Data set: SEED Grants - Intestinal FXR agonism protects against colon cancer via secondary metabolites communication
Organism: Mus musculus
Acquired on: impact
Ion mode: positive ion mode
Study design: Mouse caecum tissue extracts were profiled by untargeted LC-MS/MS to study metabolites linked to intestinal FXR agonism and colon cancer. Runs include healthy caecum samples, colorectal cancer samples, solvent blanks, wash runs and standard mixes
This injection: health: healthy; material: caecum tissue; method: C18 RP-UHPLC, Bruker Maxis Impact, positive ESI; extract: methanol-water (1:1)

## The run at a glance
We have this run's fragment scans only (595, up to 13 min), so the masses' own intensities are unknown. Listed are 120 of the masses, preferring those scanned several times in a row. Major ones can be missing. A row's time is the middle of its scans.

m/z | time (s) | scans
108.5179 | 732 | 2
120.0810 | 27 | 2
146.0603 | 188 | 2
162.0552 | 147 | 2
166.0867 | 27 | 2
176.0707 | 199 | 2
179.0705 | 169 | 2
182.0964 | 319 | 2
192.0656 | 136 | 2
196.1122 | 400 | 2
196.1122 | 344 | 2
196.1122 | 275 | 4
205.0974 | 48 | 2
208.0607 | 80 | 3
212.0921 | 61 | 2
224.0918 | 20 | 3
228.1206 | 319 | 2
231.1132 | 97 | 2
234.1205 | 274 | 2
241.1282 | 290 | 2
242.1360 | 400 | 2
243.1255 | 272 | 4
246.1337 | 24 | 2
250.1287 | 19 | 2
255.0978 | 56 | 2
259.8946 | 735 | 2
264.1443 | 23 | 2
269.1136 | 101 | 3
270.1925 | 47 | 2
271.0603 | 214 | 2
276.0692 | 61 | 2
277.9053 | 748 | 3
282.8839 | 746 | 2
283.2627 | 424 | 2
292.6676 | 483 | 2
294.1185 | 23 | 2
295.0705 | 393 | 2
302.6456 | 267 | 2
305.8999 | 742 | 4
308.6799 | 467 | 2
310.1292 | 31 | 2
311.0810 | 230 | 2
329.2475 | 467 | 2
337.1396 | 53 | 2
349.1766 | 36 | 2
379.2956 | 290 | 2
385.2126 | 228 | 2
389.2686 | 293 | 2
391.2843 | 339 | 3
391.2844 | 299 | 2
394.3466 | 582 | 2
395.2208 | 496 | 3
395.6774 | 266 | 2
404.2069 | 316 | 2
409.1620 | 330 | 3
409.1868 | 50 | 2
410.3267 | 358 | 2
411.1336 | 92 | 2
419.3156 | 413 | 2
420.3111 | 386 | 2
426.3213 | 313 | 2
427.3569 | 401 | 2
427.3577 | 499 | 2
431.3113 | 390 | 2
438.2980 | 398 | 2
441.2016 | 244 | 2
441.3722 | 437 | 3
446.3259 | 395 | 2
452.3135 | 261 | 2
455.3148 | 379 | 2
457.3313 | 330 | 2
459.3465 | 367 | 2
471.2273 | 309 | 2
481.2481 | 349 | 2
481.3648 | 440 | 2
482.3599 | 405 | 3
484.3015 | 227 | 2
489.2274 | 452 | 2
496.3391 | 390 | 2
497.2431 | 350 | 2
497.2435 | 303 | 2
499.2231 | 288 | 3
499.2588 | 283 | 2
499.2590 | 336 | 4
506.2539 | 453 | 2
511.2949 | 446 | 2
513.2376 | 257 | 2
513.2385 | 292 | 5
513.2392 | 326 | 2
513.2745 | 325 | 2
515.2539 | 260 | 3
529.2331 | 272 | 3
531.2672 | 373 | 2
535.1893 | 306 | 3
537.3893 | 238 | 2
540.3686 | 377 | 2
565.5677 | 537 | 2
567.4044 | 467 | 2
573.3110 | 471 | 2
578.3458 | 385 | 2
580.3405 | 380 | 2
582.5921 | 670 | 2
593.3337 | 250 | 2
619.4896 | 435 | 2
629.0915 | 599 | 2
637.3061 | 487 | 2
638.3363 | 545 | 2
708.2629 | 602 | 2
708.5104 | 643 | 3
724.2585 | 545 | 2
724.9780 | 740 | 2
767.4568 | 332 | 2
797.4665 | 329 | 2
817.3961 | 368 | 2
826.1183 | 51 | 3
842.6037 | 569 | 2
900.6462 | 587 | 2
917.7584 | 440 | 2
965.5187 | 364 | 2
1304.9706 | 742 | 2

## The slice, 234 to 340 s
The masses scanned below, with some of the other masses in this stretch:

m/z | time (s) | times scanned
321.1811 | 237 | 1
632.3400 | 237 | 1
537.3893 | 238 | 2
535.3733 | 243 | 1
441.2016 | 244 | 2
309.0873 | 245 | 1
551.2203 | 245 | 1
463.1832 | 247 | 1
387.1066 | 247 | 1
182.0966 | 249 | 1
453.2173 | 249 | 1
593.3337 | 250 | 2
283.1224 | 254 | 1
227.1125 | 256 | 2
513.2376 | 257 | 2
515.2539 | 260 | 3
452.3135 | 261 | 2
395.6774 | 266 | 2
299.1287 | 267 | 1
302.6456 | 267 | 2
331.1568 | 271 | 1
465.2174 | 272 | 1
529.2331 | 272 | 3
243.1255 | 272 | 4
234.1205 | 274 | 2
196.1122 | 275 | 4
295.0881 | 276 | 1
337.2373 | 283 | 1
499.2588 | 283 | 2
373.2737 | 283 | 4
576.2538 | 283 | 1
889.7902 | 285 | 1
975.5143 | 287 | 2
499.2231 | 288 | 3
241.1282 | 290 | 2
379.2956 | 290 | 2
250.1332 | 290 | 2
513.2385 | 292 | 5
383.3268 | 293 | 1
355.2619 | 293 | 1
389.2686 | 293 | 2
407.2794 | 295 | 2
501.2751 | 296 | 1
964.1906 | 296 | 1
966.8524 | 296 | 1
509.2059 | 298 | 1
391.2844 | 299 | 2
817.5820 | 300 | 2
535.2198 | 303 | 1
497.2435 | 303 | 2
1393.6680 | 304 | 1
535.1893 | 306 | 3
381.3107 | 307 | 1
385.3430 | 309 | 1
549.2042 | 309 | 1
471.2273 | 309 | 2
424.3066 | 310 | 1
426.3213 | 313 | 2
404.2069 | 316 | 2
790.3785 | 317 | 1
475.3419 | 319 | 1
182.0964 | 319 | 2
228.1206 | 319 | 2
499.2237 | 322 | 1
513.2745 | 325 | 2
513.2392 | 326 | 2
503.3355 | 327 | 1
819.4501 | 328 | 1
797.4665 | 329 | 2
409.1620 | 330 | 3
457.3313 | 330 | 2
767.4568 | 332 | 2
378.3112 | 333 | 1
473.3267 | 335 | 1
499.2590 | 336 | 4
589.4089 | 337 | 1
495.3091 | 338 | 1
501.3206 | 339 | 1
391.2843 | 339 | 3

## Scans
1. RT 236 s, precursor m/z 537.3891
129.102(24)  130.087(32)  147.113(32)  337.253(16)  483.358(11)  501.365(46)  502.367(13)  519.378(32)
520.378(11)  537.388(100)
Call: Likely formula C30H52N2O6 ([M+H]+, ion C30H53N2O6+). (p = 0.94). Likely class: Steroids and steroid derivatives.
Fragment ions: 129.102 C6H13N2O+; 130.087 C6H12NO2+; 147.113 C6H15N2O2+; 483.358 C30H47N2O3+; 519.378 C30H51N2O5+; 537.388 C30H53N2O6+ (precursor)

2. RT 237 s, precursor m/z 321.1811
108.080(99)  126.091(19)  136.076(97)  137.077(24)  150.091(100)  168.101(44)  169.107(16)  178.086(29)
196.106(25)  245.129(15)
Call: Likely formula C17H24N2O4 ([M+H]+, ion C17H25N2O4+). (p = 0.80).
Fragment ions: 108.080 C7H10N+; 126.091 C7H12NO+; 136.076 C8H10NO+; 150.091 C9H12NO+; 178.086 C10H12NO2+; 245.129 C14H17N2O2+

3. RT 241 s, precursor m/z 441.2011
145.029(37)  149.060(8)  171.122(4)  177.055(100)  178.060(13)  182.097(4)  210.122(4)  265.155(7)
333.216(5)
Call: [M+H]+ of C24H28N2O6, probably Diferuloyl putrescine, COc1cc(C=CC(=O)NCCCCNC(=O)C=Cc2ccc(O)c(OC)c2)ccc1O. (p = 0.79). Likely class: Cinnamic acids and derivatives.
Fragment ions: 145.029 C9H5O2+; 149.060 C9H9O2+ (*C=Cc1ccc(O)c(OC)c1); 177.055 C10H9O3+ feruloyl acylium; 182.097 C13H12N+; 265.155 C14H21N2O3+ (*NCCCCNC(=O)C=Cc1ccc(O)c(OC)c1)
Candidates for C24H28N2O6 [M+H]+, with the chance of each: 0.79 Diferuloyl putrescine, COc1cc(C=CC(=O)NCCCCNC(=O)C=Cc2ccc(O)c(OC)c2)ccc1O; 0.21 not listed

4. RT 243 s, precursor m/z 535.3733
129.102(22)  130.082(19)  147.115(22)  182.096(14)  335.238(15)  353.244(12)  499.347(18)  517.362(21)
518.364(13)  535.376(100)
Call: Tentative composition C30H51N2O6+.

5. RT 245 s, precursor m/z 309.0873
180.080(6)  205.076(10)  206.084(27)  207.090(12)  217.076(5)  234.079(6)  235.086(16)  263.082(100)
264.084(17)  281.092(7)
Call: [M+H]+ of C17H12N2O4, probably Flazin, O=C(O)c1cc2c([nH]c3ccccc32)c(-c2ccc(CO)o2)n1. (p = 0.81). Likely class: Harmala alkaloids.
Fragment ions: 180.080 C13H10N+; 205.076 C14H9N2+; 206.084 C14H10N2+•; 217.076 C15H9N2+; 263.082 C16H11N2O2+; 281.092 C16H13N2O3+
Candidates for C17H12N2O4 [M+H]+, with the chance of each: 0.81 Flazin, O=C(O)c1cc2c([nH]c3ccccc32)c(-c2ccc(CO)o2)n1; 0.19 not listed

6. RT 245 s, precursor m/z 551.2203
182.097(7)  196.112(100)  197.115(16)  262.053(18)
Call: Tentative composition C30H35N2O6S+. (p = 0.61).
Fragment ions: 182.097 C13H12N+; 196.112 C14H14N+; 262.053 C13H12NO3S+
Candidates for C30H35N2O6S [M+H]+, with the chance of each: 0.22 CC(=O)N(C=CC=CC=CC1=[N+](CCCCCC(=O)O)c2ccc(S(=O)(=O)O)cc2C1(C)C)c1ccccc1; 0.78 not listed

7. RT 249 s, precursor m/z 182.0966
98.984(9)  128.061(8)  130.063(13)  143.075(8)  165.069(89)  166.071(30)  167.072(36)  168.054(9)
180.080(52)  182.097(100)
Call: Ion formula C13H12N+; adduct and structure open. Possibly formed in the source.

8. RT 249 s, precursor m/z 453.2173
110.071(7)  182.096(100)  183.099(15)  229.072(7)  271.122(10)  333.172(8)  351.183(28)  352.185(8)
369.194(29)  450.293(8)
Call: Low-mass fragments fit 110.071 C5H8N3+.

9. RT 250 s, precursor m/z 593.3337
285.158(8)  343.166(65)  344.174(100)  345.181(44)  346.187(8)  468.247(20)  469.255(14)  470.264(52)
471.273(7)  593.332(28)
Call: Likely formula C33H44N4O6 ([M+H]+, ion C33H45N4O6+). (p = 0.86). Likely class: Tetrapyrroles and derivatives.
Fragment ions: 343.166 C19H23N2O4+; 344.174 C19H24N2O4+•; 345.181 C19H25N2O4+; 470.264 C26H36N3O5+; 593.332 C33H45N4O6+ (precursor)
Candidates for C33H44N4O6 [M+H]+, with the chance of each: 0.12 CCC1=C(C)C(=O)NC1CC1=NC(=Cc2[nH]c(CC3NC(=O)C(CC)C3C)c(C)c2CCC(=O)O)C(CCC(=O)O)=C1C (in silico); 0.04 CCC=C(C)C(Cc1[nH]c(C=C2N=C(CC3NC(=O)C(C)=C3CC)C(C)=C2CCC(=O)O)c(CCC(=O)O)c1C)NC=O; 0.84 not listed

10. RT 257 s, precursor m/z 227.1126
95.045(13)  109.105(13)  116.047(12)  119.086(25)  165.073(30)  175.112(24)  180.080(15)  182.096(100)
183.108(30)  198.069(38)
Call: No annotation.

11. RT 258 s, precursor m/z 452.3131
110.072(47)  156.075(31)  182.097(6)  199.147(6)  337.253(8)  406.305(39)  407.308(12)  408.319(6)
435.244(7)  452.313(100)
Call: Ion formula C24H42N3O5+; adduct and structure open. A better scan would help confirm this.

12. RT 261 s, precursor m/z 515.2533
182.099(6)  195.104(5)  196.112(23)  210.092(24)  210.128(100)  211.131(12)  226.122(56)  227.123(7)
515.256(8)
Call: Formula candidates: C23H39N4O7S+ 0.10.

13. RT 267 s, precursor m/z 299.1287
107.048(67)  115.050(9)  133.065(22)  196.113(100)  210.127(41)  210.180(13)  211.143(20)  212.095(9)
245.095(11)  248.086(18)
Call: Ion formula C18H19O4+; adduct and structure open. A better scan would help confirm this. Much of the strong signal is not assigned to this ion.

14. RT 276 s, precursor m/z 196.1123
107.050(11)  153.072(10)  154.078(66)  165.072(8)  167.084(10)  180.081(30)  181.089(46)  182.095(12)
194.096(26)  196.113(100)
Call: Tentative composition C14H14N+. This spectrum alone may not be enough to confirm it. (p = 0.81).
Fragment ions: 154.078 C12H10+•; 180.081 C13H10N+; 181.089 C13H11N+•; 196.113 C14H14N+ (precursor)

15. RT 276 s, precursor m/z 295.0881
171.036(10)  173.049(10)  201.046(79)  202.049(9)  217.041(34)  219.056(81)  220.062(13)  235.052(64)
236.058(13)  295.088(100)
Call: Ion formula C18H16O2P+; adduct and structure open.

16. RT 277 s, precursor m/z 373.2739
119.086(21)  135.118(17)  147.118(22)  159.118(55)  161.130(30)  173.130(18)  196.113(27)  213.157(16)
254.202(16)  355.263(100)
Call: Ion formula C24H37O3+; adduct and structure open.

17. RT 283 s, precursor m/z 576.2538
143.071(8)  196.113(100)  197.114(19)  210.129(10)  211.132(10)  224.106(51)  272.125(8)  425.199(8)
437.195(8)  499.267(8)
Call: Low-mass fragments fit 143.071 C7H11O3+.

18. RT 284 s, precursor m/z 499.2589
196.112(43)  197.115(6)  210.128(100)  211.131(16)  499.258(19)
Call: Likely formula C31H34N2O4 ([M+H]+, ion C31H35N2O4+). (p = 0.87).
Fragment ions: 196.112 C14H14N+; 210.128 C15H16N+; 499.258 C31H35N2O4+ (precursor)
Candidates for C31H34N2O4 [M+H]+, with the chance of each: 0.11 CN(C)c1ccc(-c2ccc(CN(C(=O)C3CCCCC3)c3cccc(C=CC(=O)OO)c3)cc2)cc1 (in silico); 0.07 COC(=O)C=Cc1cccc(N(Cc2ccc(-c3ccc(N(C)C)cc3)cc2)C(=O)C2CCOCC2)c1; 0.82 not listed

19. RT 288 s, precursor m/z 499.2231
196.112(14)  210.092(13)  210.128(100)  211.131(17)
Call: Formula candidates: C25H36N2NaO5S+ 0.10.

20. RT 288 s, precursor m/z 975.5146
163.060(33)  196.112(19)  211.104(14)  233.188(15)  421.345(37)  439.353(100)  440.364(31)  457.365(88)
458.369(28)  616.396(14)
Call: Likely formula C48H78O20 ([M+H]+, ion C48H79O20+).

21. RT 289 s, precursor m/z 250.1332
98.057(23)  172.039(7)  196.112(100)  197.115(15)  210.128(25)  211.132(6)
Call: Formula candidates: C16H16N3+ 0.14.

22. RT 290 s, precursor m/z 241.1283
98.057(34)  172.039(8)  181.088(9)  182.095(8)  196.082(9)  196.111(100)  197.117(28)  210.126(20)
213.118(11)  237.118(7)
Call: Unassigned.

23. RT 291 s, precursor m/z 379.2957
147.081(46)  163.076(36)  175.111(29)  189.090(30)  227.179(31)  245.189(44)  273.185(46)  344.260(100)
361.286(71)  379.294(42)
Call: Tentative composition C22H39N2O3+.

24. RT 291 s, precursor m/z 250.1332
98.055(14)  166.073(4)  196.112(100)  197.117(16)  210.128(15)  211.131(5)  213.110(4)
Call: Formula candidates: C16H16N3+ 0.16.

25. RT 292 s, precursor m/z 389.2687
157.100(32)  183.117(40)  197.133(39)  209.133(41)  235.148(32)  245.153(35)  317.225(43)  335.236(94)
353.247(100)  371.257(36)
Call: [M+H-H2O]+ of C24H38O5, probably 7-Ketodeoxycholic acid, CC(CCC(=O)O)C1CCC2C3C(=O)CC4CC(O)CCC4(C)C3CC(O)C12C. (p = 0.73). Likely class: Steroids and steroid derivatives.
Fragment ions: 157.100 C12H13+; 183.117 C14H15+; 197.133 C15H17+; 209.133 C16H17+; 245.153 C16H21O2+; 335.236 C24H31O+; 353.247 C24H33O2+
Candidates, with the chance of each: 0.73 7-Ketodeoxycholic acid, CC(CCC(=O)O)C1CCC2C3C(=O)CC4CC(O)CCC4(C)C3CC(O)C12C as [M+H-H2O]+; 0.04 9(11),(5beta)-Cholenic acid-3alpha-ol-12-one, CC(CCC(=O)O)C1CCC2C3CCC4CC(O)CCC4(C)C3=CC(=O)C12C as [M+H]+; 0.23 not listed

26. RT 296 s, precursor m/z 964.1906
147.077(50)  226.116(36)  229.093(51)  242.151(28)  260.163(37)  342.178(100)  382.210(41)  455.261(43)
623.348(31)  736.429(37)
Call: Low-mass fragments fit 147.077 C5H11N2O3+.

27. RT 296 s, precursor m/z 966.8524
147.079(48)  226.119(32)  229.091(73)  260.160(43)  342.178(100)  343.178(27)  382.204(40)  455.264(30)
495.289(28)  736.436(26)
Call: Not annotated.

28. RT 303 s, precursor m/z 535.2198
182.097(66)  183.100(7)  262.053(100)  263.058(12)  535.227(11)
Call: Formula candidates: C21H41N2NaO8PS+ 0.08.

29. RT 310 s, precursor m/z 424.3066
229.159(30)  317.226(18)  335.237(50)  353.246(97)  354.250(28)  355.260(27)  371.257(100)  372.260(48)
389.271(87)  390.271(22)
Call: Likely formula C24H38O5 ([M+NH4]+, ion C24H42NO5+).

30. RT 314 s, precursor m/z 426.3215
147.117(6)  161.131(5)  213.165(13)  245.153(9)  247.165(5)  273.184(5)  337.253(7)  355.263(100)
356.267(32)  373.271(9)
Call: [M+NH4]+ of C24H40O5; a weak lead is cholic acid, CC(CCC(=O)O)C1CCC2C3C(O)CC4CC(O)CCC4(C)C3CC(O)C12C or something close to it. (p = 0.65). Likely class: Steroids and steroid derivatives. A better scan would help confirm this.
Fragment ions: 147.117 C11H15+; 213.165 C16H21+; 337.253 C24H33O+; 355.263 C24H35O2+
Candidates for C24H40O5 [M+NH4]+, with the chance of each: 0.09 Muricholic acid, CC(CCC(=O)O)C1CCC2C3C(O)C(O)C4CC(O)CCC4(C)C3CCC12C; 0.09 cholic acid, CC(CCC(=O)O)C1CCC2C3C(O)CC4CC(O)CCC4(C)C3CC(O)C12C; 0.03 CC(C(=O)O)C(C)C1CCC2C3C(O)CC4CC(O)CCC4(C)C3CC(O)C12C; 0.79 not listed

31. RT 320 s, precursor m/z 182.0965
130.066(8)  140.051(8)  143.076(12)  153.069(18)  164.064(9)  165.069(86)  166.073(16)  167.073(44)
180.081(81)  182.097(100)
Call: Tentative composition C13H12N+. Possibly formed in the source.

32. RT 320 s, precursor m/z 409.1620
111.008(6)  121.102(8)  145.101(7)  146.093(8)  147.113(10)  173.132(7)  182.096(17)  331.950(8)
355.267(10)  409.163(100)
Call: Tentative composition C22H26NaO6+. A better scan would help confirm this.

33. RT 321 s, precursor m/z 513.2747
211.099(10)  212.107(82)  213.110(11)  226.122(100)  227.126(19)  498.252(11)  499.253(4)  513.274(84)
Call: Tentative composition C32H37N2O4+. A better scan would help confirm this. (p = 0.77).
Fragment ions: 211.099 C14H13NO+•; 212.107 C14H14NO+; 226.122 C15H16NO+; 498.252 C31H34N2O4+•; 513.274 C32H37N2O4+ (precursor)

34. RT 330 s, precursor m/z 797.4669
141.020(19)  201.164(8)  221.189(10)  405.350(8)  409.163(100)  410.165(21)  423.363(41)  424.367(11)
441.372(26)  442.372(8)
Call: Likely formula C42H68O14 ([M+H]+, ion C42H69O14+).

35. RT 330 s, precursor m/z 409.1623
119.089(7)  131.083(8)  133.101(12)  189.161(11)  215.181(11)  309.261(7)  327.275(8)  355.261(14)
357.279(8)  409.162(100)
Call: Tentative composition C22H26NaO6+. A better scan would help confirm this.

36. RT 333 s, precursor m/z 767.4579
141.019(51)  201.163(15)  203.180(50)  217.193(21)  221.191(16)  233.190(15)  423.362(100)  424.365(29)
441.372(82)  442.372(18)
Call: [M+H]+ of C41H66O13; probably Soyasaponin IV, CC1(C)CC(O)C2(C)CCC3(C)C(=CCC4C5(C)CCC(OC6OC(C(=O)O)C(O)C(O)C6OC6OCC(O)C(O)C6O)C(C)(CO)C5CCC43C)C2C1 or a near isomer. (p = 0.83).
Fragment ions: 141.019 C6H5O4+; 201.163 C15H21+; 203.180 C15H23+; 221.191 C15H25O+; 233.190 C16H25O+; 423.362 C30H47O+; 441.372 C30H49O2+
Candidates for C41H66O13 [M+H]+, with the chance of each: 0.31 Soyasaponin IV, CC1(C)CC(O)C2(C)CCC3(C)C(=CCC4C5(C)CCC(OC6OC(C(=O)O)C(O)C(O)C6OC6OCC(O)C(O)C6O)C(C)(CO)C5CCC43C)C2C1; 0.05 CC1(C)CC(O)C2(C)CCC3(C)C(=CCC4C5(C)CCC(OC6OC(C(=O)O)C(O)C(O)C6OC6OC(CO)C(O)C6O)C(C)(CO)C5CCC43C)C2C1; 0.64 not listed

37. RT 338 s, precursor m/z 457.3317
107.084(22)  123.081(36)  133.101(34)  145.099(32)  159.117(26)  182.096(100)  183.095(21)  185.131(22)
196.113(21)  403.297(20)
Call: Ion formula C29H45O4+; adduct and structure open.

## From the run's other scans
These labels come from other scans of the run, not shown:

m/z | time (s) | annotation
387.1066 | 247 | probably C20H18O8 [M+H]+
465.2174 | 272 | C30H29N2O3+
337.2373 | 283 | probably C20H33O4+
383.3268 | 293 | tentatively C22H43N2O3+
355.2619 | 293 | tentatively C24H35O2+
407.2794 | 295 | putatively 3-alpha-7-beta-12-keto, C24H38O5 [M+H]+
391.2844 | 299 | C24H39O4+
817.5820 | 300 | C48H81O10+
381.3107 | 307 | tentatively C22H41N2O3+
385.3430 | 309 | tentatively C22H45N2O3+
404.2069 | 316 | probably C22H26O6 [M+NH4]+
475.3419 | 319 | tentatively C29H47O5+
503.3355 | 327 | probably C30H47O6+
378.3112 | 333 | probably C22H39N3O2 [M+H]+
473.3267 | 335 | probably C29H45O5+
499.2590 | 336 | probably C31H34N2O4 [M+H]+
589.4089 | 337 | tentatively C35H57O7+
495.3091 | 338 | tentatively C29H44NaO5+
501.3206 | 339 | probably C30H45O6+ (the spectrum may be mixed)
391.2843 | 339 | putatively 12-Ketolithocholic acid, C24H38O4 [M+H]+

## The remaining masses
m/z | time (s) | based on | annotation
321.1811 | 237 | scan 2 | probably C17H24N2O4 [M+H]+
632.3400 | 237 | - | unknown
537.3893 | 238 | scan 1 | probably C30H52N2O6 [M+H]+
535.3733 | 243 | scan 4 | tentatively C30H51N2O6+
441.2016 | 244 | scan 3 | likely Diferuloyl putrescine, C24H28N2O6 [M+H]+
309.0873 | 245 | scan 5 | likely Flazin, C17H12N2O4 [M+H]+
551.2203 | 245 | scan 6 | tentatively C30H35N2O6S+
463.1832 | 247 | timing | probably [M+Na]+ of the molecule that gives 441.2016 (likely Diferuloyl putrescine)
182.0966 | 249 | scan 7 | probably C13H12N+
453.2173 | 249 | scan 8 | unknown
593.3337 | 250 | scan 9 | probably C33H44N4O6 [M+H]+
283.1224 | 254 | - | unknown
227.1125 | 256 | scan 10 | unknown
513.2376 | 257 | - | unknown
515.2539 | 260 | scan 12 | unknown
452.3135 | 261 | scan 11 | probably C24H42N3O5+
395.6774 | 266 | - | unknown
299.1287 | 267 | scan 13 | probably C18H19O4+ (the spectrum may be mixed)
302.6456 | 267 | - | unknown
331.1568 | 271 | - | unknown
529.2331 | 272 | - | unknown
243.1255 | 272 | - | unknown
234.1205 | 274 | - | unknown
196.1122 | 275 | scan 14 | tentatively C14H14N+
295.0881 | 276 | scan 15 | probably C18H16O2P+
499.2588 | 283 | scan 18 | probably C31H34N2O4 [M+H]+
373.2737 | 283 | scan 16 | probably C24H37O3+
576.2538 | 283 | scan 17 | unknown
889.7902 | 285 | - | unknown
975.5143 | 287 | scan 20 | probably C48H78O20 [M+H]+
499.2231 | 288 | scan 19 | unknown
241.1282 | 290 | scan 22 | unknown
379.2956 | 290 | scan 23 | tentatively C22H39N2O3+
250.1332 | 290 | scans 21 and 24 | unknown
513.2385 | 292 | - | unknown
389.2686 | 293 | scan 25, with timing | likely 7-Ketodeoxycholic acid, C24H38O5 [M+H-H2O]+, though it may just be [M+H-H2O]+ of the molecule that gives 407.2794 (putatively 3-alpha-7-beta-12-keto)
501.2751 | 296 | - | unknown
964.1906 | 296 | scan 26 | unknown
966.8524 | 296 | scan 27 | unknown
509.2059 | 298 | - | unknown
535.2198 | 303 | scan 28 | unknown
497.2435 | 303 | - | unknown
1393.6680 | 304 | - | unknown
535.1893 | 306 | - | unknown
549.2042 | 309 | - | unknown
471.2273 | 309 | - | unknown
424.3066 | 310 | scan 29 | probably C24H38O5 [M+NH4]+
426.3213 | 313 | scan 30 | tentatively cholic acid or an isomer, C24H40O5 [M+NH4]+
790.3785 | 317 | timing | probably [2M+NH4]+ of the molecule that gives 404.2069 (C22H26O6)
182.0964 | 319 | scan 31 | tentatively C13H12N+
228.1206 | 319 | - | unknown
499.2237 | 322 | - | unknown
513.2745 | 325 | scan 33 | tentatively C32H37N2O4+
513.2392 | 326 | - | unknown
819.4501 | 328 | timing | probably [M+Na]+ of the molecule that gives 797.4665 (C42H68O14)
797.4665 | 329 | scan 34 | probably C42H68O14 [M+H]+
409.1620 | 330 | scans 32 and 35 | tentatively C22H26NaO6+
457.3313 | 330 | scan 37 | probably C29H45O4+
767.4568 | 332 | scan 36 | likely Soyasaponin IV or an isomer, C41H66O13 [M+H]+

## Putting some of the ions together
- At 244 s, 2 masses probably come from one molecule, likely Diferuloyl putrescine (C24H28N2O6): 441.2016 [M+H]+ and 463.1832 [M+Na]+.
- At 316 s, 2 masses probably come from one molecule, C22H26O6: 404.2069 [M+NH4]+ and 790.3785 [2M+NH4]+.
- At 329 s, 2 masses probably come from one molecule, C42H68O14: 797.4665 [M+H]+ and 819.4501 [M+Na]+.